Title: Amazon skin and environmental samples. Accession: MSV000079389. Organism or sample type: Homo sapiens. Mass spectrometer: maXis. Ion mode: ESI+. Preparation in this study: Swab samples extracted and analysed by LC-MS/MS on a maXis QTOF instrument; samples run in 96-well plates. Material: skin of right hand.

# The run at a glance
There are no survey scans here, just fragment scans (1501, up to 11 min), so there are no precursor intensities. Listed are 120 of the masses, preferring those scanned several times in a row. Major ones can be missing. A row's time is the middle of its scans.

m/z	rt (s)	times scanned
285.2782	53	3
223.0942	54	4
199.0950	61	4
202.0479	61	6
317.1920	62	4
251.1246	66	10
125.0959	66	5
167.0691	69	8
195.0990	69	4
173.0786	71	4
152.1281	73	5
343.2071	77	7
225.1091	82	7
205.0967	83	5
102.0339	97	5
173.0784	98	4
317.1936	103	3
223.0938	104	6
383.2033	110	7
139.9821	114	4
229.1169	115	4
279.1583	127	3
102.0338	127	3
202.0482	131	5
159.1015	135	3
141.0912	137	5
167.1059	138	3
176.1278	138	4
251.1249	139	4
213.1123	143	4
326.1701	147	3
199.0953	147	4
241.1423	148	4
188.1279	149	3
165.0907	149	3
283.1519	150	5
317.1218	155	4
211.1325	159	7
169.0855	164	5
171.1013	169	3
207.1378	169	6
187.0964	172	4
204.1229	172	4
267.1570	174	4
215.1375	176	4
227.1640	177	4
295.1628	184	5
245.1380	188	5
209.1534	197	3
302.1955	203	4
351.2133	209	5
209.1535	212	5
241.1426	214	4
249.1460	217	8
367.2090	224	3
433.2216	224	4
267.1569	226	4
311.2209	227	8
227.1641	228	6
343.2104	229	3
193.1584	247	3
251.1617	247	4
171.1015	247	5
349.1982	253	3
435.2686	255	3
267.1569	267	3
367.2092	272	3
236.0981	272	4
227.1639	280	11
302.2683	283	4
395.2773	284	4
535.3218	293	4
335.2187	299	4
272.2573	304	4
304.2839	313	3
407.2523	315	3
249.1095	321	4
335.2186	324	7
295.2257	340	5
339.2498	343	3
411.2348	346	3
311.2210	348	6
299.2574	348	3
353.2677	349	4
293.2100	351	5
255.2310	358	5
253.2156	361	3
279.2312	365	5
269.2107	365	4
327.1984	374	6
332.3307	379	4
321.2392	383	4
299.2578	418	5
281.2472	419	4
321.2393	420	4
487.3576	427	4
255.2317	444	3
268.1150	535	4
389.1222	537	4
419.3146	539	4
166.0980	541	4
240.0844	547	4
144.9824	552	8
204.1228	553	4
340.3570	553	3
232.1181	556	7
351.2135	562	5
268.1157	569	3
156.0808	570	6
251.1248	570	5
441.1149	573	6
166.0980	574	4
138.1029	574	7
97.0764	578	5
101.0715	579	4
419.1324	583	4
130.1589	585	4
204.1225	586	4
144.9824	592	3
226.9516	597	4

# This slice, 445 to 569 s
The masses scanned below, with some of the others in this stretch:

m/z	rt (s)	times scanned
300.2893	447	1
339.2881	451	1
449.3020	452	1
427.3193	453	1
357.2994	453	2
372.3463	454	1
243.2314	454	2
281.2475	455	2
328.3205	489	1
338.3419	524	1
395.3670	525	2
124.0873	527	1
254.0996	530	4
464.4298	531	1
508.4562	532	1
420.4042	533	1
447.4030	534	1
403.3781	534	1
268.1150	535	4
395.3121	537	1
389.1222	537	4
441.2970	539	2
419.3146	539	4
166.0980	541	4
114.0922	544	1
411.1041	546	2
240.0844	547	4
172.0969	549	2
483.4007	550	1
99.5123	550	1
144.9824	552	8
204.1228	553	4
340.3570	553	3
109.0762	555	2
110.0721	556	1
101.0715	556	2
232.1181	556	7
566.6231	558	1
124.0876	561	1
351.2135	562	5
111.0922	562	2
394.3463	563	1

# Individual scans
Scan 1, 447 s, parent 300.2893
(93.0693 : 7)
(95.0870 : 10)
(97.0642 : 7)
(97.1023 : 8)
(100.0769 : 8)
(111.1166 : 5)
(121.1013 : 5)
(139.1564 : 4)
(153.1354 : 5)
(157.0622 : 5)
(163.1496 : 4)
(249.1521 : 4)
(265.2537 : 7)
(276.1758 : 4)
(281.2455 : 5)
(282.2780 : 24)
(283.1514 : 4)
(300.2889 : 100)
The ion is C18H38NO2+.

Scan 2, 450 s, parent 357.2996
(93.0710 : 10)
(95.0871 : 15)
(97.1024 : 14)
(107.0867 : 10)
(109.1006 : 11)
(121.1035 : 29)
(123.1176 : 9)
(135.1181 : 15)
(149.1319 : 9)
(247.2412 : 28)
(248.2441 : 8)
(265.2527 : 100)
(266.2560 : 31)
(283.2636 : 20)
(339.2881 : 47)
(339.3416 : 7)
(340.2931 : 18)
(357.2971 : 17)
Ion C21H41O4+, likely [M+H]+ of C21H40O4; structure open.
Peak assignments:
- 109.1006: C8H13+
- 123.1176: C9H15+
- 149.1319: C11H17+
- 247.2412: C18H31+
- 265.2527: C18H33O+ (C3H8O3 lost)
- 283.2636: C18H35O2+ (C3H6O2 lost)
- 339.2881: C21H39O3+ (H2O lost)
- 357.2971: C21H41O4+ (precursor)

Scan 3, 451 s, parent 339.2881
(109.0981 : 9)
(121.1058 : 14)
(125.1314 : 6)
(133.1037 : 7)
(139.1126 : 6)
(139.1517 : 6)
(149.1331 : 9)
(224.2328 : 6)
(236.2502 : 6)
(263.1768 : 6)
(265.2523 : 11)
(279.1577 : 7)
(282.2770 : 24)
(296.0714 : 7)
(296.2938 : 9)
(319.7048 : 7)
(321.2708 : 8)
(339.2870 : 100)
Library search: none. No confident formula. Fragments with one fitting formula: 149.1331 C11H17+, 139.1126 C9H15O+.

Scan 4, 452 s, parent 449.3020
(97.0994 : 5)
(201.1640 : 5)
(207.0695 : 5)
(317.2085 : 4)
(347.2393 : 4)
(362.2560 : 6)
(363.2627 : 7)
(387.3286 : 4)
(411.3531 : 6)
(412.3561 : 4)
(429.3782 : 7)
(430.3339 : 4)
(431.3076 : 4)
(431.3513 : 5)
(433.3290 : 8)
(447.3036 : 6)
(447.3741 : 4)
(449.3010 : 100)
Tentative composition C28H42NaO3+. Another ion of the same compound would help confirm this.

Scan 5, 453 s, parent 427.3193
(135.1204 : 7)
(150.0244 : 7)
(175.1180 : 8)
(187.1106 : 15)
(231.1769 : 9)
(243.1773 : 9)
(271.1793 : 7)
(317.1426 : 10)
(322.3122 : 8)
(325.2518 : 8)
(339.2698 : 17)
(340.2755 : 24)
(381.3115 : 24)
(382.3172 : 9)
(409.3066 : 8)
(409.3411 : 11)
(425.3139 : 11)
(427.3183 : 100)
The ion is C28H43O3+. This scan alone may not settle the call.

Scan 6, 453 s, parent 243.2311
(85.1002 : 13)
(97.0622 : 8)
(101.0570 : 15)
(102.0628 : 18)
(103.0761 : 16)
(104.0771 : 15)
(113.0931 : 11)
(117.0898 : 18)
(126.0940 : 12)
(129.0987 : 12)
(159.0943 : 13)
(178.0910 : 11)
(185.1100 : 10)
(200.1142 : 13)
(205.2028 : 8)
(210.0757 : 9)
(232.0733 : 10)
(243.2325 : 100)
Tentative composition C15H31O2+.

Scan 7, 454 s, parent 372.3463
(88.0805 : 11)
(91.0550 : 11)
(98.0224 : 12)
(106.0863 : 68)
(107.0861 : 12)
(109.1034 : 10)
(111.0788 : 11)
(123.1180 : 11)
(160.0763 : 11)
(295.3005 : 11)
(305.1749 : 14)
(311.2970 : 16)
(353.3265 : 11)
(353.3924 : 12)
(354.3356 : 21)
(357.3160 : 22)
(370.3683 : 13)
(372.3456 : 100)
Tentative composition C22H46NO3+. This scan alone may not settle the call.

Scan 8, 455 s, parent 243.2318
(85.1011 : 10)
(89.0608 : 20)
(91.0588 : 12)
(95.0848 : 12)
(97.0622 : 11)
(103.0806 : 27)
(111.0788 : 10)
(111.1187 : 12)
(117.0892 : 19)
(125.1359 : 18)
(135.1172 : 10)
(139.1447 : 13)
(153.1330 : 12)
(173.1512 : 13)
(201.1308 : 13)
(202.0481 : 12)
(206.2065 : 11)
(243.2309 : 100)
The ion is C15H31O2+.

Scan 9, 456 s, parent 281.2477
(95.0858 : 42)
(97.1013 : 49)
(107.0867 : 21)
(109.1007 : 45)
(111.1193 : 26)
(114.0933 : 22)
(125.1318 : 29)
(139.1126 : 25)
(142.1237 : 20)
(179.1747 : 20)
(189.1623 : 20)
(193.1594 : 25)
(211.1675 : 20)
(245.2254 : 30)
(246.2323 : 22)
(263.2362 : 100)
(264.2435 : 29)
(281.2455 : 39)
Lipid FA 18:2 (C18H32O2, [M+H]+); chains and positions are not fixed.
Peak assignments:
- 95.0858: C7H11+
- 97.1013: C7H13+
- 109.1007: C8H13+
- 125.1318: C9H17+
- 139.1126: C9H15O+
- 193.1594: C13H21O+ (C5H12O lost)
- 245.2254: C18H29+ (2 H2O lost)
- 263.2362: C18H31O+ (H2O lost)
- 281.2455: C18H33O2+ (precursor)

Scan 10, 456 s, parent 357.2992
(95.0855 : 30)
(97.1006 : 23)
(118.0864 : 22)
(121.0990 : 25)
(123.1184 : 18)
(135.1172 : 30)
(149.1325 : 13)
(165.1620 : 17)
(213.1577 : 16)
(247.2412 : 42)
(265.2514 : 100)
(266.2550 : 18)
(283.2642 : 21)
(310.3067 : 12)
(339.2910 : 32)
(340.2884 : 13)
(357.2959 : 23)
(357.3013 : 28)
Ion C21H41O4+, likely [M+H]+ of C21H40O4; structure open. Likely class: Glycerolipids.
Peak assignments:
- 95.0855: C7H11+
- 97.1006: C7H13+
- 135.1172: C10H15+
- 149.1325: C11H17+
- 247.2412: C18H31+
- 265.2514: C18H33O+ (C3H8O3 lost)
- 283.2642: C18H35O2+ (C3H6O2 lost)
- 339.2910: C21H39O3+ (H2O lost)
- 357.2959: C21H41O4+ (precursor)
- 357.3013: C21H41O4+ (precursor)

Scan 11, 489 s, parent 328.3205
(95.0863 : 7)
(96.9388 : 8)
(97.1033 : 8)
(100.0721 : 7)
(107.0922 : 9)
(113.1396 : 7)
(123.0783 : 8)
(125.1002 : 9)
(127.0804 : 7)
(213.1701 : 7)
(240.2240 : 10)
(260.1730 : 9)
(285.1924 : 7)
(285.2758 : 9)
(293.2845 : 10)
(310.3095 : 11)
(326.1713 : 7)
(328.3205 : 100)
The ion is C20H42NO2+.

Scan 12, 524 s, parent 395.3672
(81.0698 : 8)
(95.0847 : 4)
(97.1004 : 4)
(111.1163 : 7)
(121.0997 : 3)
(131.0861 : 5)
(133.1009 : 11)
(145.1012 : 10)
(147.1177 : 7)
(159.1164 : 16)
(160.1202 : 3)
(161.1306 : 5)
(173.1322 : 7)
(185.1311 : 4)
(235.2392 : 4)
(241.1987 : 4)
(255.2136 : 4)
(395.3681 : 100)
Tentative composition C29H47+. Likely class: Steroids and steroid derivatives.
Structure candidates, most likely first:
- Ikshusterol, CCC(CCC(C)C1CCC2C3C(O)C=C4CC(O)CCC4(C)C3CCC12C)C(C)C as [M+H-2H2O]+, p=0.19
- Stigmast-4-ene-3,6-diol, CCC(CCC(C)C1CCC2C3CC(O)C4=CC(O)CCC4(C)C3CCC12C)C(C)C as [M+H-2H2O]+, p=0.04
- CCC(CCC(C)C1CCC2C3C=CC4=CC=CCC4(C)C3CCC12C)C(C)C as [M+H]+, p=0.04
- other, p=0.73
Peak assignments:
- 81.0698: C6H9+
- 95.0847: C7H11+
- 97.1004: C7H13+
- 111.1163: C8H15+
- 131.0861: C10H11+
- 133.1009: C10H13+
- 145.1012: C11H13+
- 147.1177: C11H15+
- 159.1164: C12H15+
- 173.1322: C13H17+
- 395.3681: C29H47+ (precursor)

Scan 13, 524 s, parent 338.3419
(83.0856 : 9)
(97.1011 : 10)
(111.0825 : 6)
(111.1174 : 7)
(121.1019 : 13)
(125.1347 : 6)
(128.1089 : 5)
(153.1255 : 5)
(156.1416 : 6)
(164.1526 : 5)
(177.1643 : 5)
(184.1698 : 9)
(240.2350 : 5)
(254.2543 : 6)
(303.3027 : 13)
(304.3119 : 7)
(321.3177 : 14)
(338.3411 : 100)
The ion is C22H44NO+.

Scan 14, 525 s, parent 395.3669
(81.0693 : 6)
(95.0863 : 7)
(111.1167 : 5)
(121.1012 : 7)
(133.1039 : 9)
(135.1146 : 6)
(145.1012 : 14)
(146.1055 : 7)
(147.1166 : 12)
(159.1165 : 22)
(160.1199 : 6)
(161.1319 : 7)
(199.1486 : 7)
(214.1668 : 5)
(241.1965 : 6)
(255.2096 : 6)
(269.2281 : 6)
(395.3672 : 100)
Tentative composition C29H47+. Likely class: Steroids and steroid derivatives. This scan alone may not settle the call.
Structure candidates, most likely first:
- Ikshusterol, CCC(CCC(C)C1CCC2C3C(O)C=C4CC(O)CCC4(C)C3CCC12C)C(C)C as [M+H-2H2O]+, p=0.15
- Stigmast-4-ene-3,6-diol, CCC(CCC(C)C1CCC2C3CC(O)C4=CC(O)CCC4(C)C3CCC12C)C(C)C as [M+H-2H2O]+, p=0.04
- CCC(CCC(C)C1CCC2C3C=CC4=CC=CCC4(C)C3CCC12C)C(C)C as [M+H]+, p=0.03
- other, p=0.78
Peak assignments:
- 81.0693: C6H9+
- 95.0863: C7H11+
- 111.1167: C8H15+
- 121.1012: C9H13+
- 145.1012: C11H13+
- 147.1166: C11H15+
- 159.1165: C12H15+
- 161.1319: C12H17+
- 199.1486: C15H19+
- 241.1965: C18H25+
- 255.2096: C19H27+
- 269.2281: C20H29+
- 395.3672: C29H47+ (precursor)

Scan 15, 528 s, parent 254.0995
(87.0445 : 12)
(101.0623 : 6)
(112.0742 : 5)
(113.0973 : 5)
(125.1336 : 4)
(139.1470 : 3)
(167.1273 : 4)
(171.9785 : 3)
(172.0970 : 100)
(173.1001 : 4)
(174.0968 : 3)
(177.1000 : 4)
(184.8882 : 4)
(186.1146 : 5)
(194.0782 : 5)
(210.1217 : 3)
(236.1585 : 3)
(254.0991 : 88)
Ion C10H17NNaO5+, likely [M+Na]+ of C10H17NO5; structure open. This scan alone may not settle the call.
Structure candidates for C10H17NO5 [M+Na]+, most likely first:
- 2-[acetyl(2-acetyloxyethyl)amino]ethyl acetate, CC(=O)OCCN(CCOC(C)=O)C(C)=O, p=0.42
- other, p=0.58
Peak assignments:
- 87.0445: C4H7O2+
- 112.0742: C4H11NNaO+
- 172.0970: C8H14NO3+ (C2H3NaO2 lost)
- 194.0782: C8H13NNaO3+ (C2H4O2 lost)
- 254.0991: C10H17NNaO5+ (precursor)

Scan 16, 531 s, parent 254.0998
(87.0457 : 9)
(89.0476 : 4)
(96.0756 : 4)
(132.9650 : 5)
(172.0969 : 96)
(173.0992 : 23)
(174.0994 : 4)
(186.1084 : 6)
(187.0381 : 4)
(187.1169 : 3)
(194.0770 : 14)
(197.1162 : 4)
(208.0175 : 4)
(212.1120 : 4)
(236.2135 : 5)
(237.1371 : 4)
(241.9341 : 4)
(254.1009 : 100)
Ion C10H17NNaO5+, likely [M+Na]+ of C10H17NO5; structure open. Likely class: Carboxylic acids and derivatives. This scan alone may not settle the call.
Structure candidates for C10H17NO5 [M+Na]+, most likely first:
- 2-[acetyl(2-acetyloxyethyl)amino]ethyl acetate, CC(=O)OCCN(CCOC(C)=O)C(C)=O, p=0.25
- CC(=O)OC1CN2CCC(O)C2C(O)C1O, p=0.05
- (2-acetamido-3-acetyloxy-2-methylpropyl) acetate, CC(=O)NC(C)(COC(C)=O)COC(C)=O, p=0.03
- other, p=0.67
Peak assignments:
- 172.0969: C8H14NO3+ (C2H3NaO2 lost)
- 254.1009: C10H17NNaO5+ (precursor)

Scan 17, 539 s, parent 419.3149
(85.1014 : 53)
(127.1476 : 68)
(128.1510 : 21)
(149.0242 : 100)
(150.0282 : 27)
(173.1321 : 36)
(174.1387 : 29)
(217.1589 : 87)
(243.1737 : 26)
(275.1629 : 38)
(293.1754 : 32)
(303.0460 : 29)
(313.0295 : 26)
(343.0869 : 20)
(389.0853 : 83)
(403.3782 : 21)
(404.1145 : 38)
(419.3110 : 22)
Tentative composition C26H43O4+.

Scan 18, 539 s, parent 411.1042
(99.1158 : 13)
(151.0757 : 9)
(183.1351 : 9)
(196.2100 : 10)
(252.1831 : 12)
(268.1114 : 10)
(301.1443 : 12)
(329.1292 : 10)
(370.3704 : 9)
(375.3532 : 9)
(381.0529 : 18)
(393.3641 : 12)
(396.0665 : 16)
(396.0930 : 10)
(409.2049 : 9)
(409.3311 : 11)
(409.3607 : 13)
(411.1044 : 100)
Tentative composition C20H20NaO8+. Another ion of the same compound would help confirm this.

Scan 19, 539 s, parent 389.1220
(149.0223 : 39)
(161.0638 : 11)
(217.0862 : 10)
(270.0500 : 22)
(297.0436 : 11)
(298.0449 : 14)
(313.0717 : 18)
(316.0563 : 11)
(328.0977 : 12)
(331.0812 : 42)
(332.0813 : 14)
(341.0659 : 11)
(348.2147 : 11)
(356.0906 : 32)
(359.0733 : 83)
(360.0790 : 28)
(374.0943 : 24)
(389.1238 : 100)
Ion C20H21O8+, likely [M+H]+ of C20H20O8; structure open.

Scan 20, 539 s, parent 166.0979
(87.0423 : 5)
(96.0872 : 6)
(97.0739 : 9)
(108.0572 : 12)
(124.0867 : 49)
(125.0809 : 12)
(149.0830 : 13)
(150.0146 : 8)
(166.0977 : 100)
Ion C8H12N3O+, likely [M+H]+ of C8H11N3O; structure open. This scan alone may not settle the call.
Structure candidates for C8H11N3O [M+H]+, most likely first:
- N-(2,5-dimethylpyrimidin-4-yl)acetamide, CC(=O)Nc1nc(C)ncc1C (in silico), p=0.06
- N-(4,6-dimethylpyrimidin-2-yl)acetamide, CC(=O)Nc1nc(C)cc(C)n1, p=0.04
- other, p=0.90
Peak assignments:
- 108.0572: C7H8O+•
- 124.0867: C6H10N3+ (C2H2O lost)
- 166.0977: C8H12N3O+ (precursor)

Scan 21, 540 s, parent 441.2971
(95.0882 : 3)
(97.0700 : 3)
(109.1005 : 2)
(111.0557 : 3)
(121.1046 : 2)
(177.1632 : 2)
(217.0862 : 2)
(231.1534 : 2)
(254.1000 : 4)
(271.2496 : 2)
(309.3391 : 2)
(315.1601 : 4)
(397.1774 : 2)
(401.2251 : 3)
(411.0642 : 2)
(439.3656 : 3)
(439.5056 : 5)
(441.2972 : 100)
Tentative composition C26H42NaO4+. This scan alone may not settle the call.

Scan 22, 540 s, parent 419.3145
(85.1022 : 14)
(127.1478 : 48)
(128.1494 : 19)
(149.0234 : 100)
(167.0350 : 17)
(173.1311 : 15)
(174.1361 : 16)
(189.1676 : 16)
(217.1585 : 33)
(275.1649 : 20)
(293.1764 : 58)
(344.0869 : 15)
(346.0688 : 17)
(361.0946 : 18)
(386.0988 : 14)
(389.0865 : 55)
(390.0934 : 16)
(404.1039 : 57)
Tentative composition C26H43O4+.

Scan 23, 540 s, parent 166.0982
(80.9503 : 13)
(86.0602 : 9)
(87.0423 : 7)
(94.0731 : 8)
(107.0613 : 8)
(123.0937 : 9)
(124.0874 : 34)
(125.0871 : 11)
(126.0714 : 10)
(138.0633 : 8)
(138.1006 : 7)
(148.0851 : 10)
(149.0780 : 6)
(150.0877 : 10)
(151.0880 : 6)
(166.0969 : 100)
Tentative composition C8H12N3O+. This scan alone may not settle the call.

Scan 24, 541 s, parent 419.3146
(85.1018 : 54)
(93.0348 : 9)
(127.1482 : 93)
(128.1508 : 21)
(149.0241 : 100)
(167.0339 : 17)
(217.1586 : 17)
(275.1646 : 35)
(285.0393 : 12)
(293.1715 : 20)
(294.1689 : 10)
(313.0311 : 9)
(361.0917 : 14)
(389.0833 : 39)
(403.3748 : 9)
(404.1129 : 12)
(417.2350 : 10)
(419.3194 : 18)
The ion is C26H43O4+.
Structure candidates for C26H42O4 [M+H]+, most likely first:
- Diisononyl phthalate, CC(C)CCCCCCOC(=O)c1ccccc1C(=O)OCCCCCCC(C)C, p=0.18
- Bis(3,5,5-trimethylhexyl) phthalate, CC(CCOC(=O)c1ccccc1C(=O)OCCC(C)CC(C)(C)C)CC(C)(C)C, p=0.05
- bis(4,5-dimethylheptyl) benzene-1,2-dicarboxylate, CCC(C)C(C)CCCOC(=O)c1ccccc1C(=O)OCCCC(C)C(C)CC, p=0.04
- Octyl decyl phthalate, CCCCCCCCCCOC(=O)c1ccccc1C(=O)OCCCCCCCC, p=0.04
- other, p=0.69
Peak assignments:
- 85.1018: C6H13+
- 127.1482: C9H19+
- 149.0241: C8H5O3+
- 167.0339: C8H7O4+
- 217.1586: C15H21O+
- 275.1646: C17H23O3+
- 419.3194: C26H43O4+ (precursor)

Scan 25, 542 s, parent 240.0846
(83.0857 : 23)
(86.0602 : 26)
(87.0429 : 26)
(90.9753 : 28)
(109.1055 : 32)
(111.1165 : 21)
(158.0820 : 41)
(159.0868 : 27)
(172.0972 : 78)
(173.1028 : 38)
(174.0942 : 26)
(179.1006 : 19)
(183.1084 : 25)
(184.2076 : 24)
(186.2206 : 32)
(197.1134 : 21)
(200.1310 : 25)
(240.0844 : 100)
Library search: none. No confident formula. Fragments with one fitting formula: 158.0820 C7H12NO3+, 86.0602 C4H8NO+, 83.0857 C6H11+.

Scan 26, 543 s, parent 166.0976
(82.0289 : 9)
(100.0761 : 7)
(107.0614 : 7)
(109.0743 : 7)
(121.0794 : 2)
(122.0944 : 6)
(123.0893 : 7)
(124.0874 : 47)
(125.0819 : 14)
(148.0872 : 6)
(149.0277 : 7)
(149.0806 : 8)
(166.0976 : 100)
Ion C8H12N3O+, likely [M+H]+ of C8H11N3O; structure open. This scan alone may not settle the call.
Structure candidates for C8H11N3O [M+H]+, most likely first:
- N-(2,5-dimethylpyrimidin-4-yl)acetamide, CC(=O)Nc1nc(C)ncc1C (in silico), p=0.07
- N-(4,6-dimethylpyrimidin-2-yl)acetamide, CC(=O)Nc1nc(C)cc(C)n1, p=0.05
- other, p=0.88
Peak assignments:
- 82.0289: C4H4NO+ (C4H8N2 lost)
- 100.0761: C5H10NO+ (C3H2N2 lost)
- 107.0614: C6H7N2+ (C2H5NO lost)
- 124.0874: C6H10N3+ (C2H2O lost)
- 148.0872: C8H10N3+ (H2O lost)
- 166.0976: C8H12N3O+ (precursor)

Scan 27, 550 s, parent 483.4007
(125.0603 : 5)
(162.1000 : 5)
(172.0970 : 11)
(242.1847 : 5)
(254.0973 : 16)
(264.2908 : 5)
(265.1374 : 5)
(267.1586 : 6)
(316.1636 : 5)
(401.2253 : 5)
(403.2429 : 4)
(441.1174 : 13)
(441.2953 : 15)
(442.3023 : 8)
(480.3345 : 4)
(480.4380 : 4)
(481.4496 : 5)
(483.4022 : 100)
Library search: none. No confident formula. Fragments with one fitting formula: 125.0603 C7H9O2+.

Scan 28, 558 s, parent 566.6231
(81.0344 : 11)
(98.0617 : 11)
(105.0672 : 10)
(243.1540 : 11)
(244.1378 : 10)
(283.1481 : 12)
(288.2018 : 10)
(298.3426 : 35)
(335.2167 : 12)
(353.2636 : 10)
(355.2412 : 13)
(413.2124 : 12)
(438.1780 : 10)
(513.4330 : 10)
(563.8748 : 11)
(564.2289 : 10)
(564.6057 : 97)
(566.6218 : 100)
Tentative composition C38H80NO+.

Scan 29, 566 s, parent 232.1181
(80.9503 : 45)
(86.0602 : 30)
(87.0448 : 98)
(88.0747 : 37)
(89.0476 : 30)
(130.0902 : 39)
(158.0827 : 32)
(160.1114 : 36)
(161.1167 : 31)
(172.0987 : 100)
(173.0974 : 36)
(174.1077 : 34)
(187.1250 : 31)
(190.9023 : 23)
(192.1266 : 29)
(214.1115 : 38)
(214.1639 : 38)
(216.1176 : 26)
Ion C10H18NO5+, likely [M+H]+ of C10H17NO5; structure open.

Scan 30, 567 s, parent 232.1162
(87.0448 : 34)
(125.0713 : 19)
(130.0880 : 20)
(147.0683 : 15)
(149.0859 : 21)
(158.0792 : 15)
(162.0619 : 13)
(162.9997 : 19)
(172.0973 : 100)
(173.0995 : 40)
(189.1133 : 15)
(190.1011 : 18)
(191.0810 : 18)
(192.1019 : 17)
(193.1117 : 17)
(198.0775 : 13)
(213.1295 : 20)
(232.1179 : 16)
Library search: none. No confident formula. Fragments with one fitting formula: 125.0713 C6H9N2O+.

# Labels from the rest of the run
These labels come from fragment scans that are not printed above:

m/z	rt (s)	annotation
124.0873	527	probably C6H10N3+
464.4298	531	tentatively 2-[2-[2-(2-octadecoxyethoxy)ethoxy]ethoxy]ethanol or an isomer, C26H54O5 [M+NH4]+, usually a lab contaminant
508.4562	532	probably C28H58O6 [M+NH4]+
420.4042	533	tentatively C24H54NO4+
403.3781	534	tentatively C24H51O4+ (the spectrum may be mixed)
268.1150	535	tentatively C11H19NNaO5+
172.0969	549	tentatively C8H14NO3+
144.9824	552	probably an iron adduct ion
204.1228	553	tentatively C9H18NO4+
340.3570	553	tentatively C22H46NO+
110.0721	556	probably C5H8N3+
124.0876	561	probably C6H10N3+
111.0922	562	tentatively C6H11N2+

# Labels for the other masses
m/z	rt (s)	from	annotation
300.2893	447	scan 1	probably C18H38NO2+
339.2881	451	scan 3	unlabelled
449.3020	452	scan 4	tentatively C28H42NaO3+
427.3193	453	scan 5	probably C28H43O3+
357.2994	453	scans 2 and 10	probably C21H40O4 [M+H]+
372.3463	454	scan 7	tentatively C22H46NO3+
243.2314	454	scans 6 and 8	tentatively C15H31O2+
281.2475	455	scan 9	FA 18:2, C18H32O2 [M+H]+
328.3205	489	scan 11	probably C20H42NO2+
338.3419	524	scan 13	probably C22H44NO+
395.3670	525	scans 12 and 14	tentatively C29H47+
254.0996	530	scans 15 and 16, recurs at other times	probably C10H17NO5 [M+Na]+ (perhaps background, or a peak's tail)
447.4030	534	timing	probably [M+H]+ of the molecule that gives 464.4298 (C26H54O5), usually a lab contaminant
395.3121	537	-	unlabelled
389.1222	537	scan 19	probably C20H20O8 [M+H]+
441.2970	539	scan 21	tentatively C26H42NaO4+
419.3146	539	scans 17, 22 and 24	tentatively C26H43O4+
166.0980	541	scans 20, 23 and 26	probably C8H11N3O [M+H]+
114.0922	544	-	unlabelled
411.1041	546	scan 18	tentatively C20H20NaO8+
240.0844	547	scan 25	unlabelled
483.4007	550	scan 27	unlabelled
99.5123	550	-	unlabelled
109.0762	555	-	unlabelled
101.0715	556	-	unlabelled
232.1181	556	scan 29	probably C10H17NO5 [M+H]+
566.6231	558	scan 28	tentatively C38H80NO+
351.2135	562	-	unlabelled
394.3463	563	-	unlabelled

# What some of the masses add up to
- At 531 s, 2 masses probably come from one molecule, tentatively 2-[2-[2-(2-octadecoxyethoxy)ethoxy]ethoxy]ethanol or an isomer (C26H54O5), usually a lab contaminant: 464.4298 [M+NH4]+ and 447.4030 [M+H]+.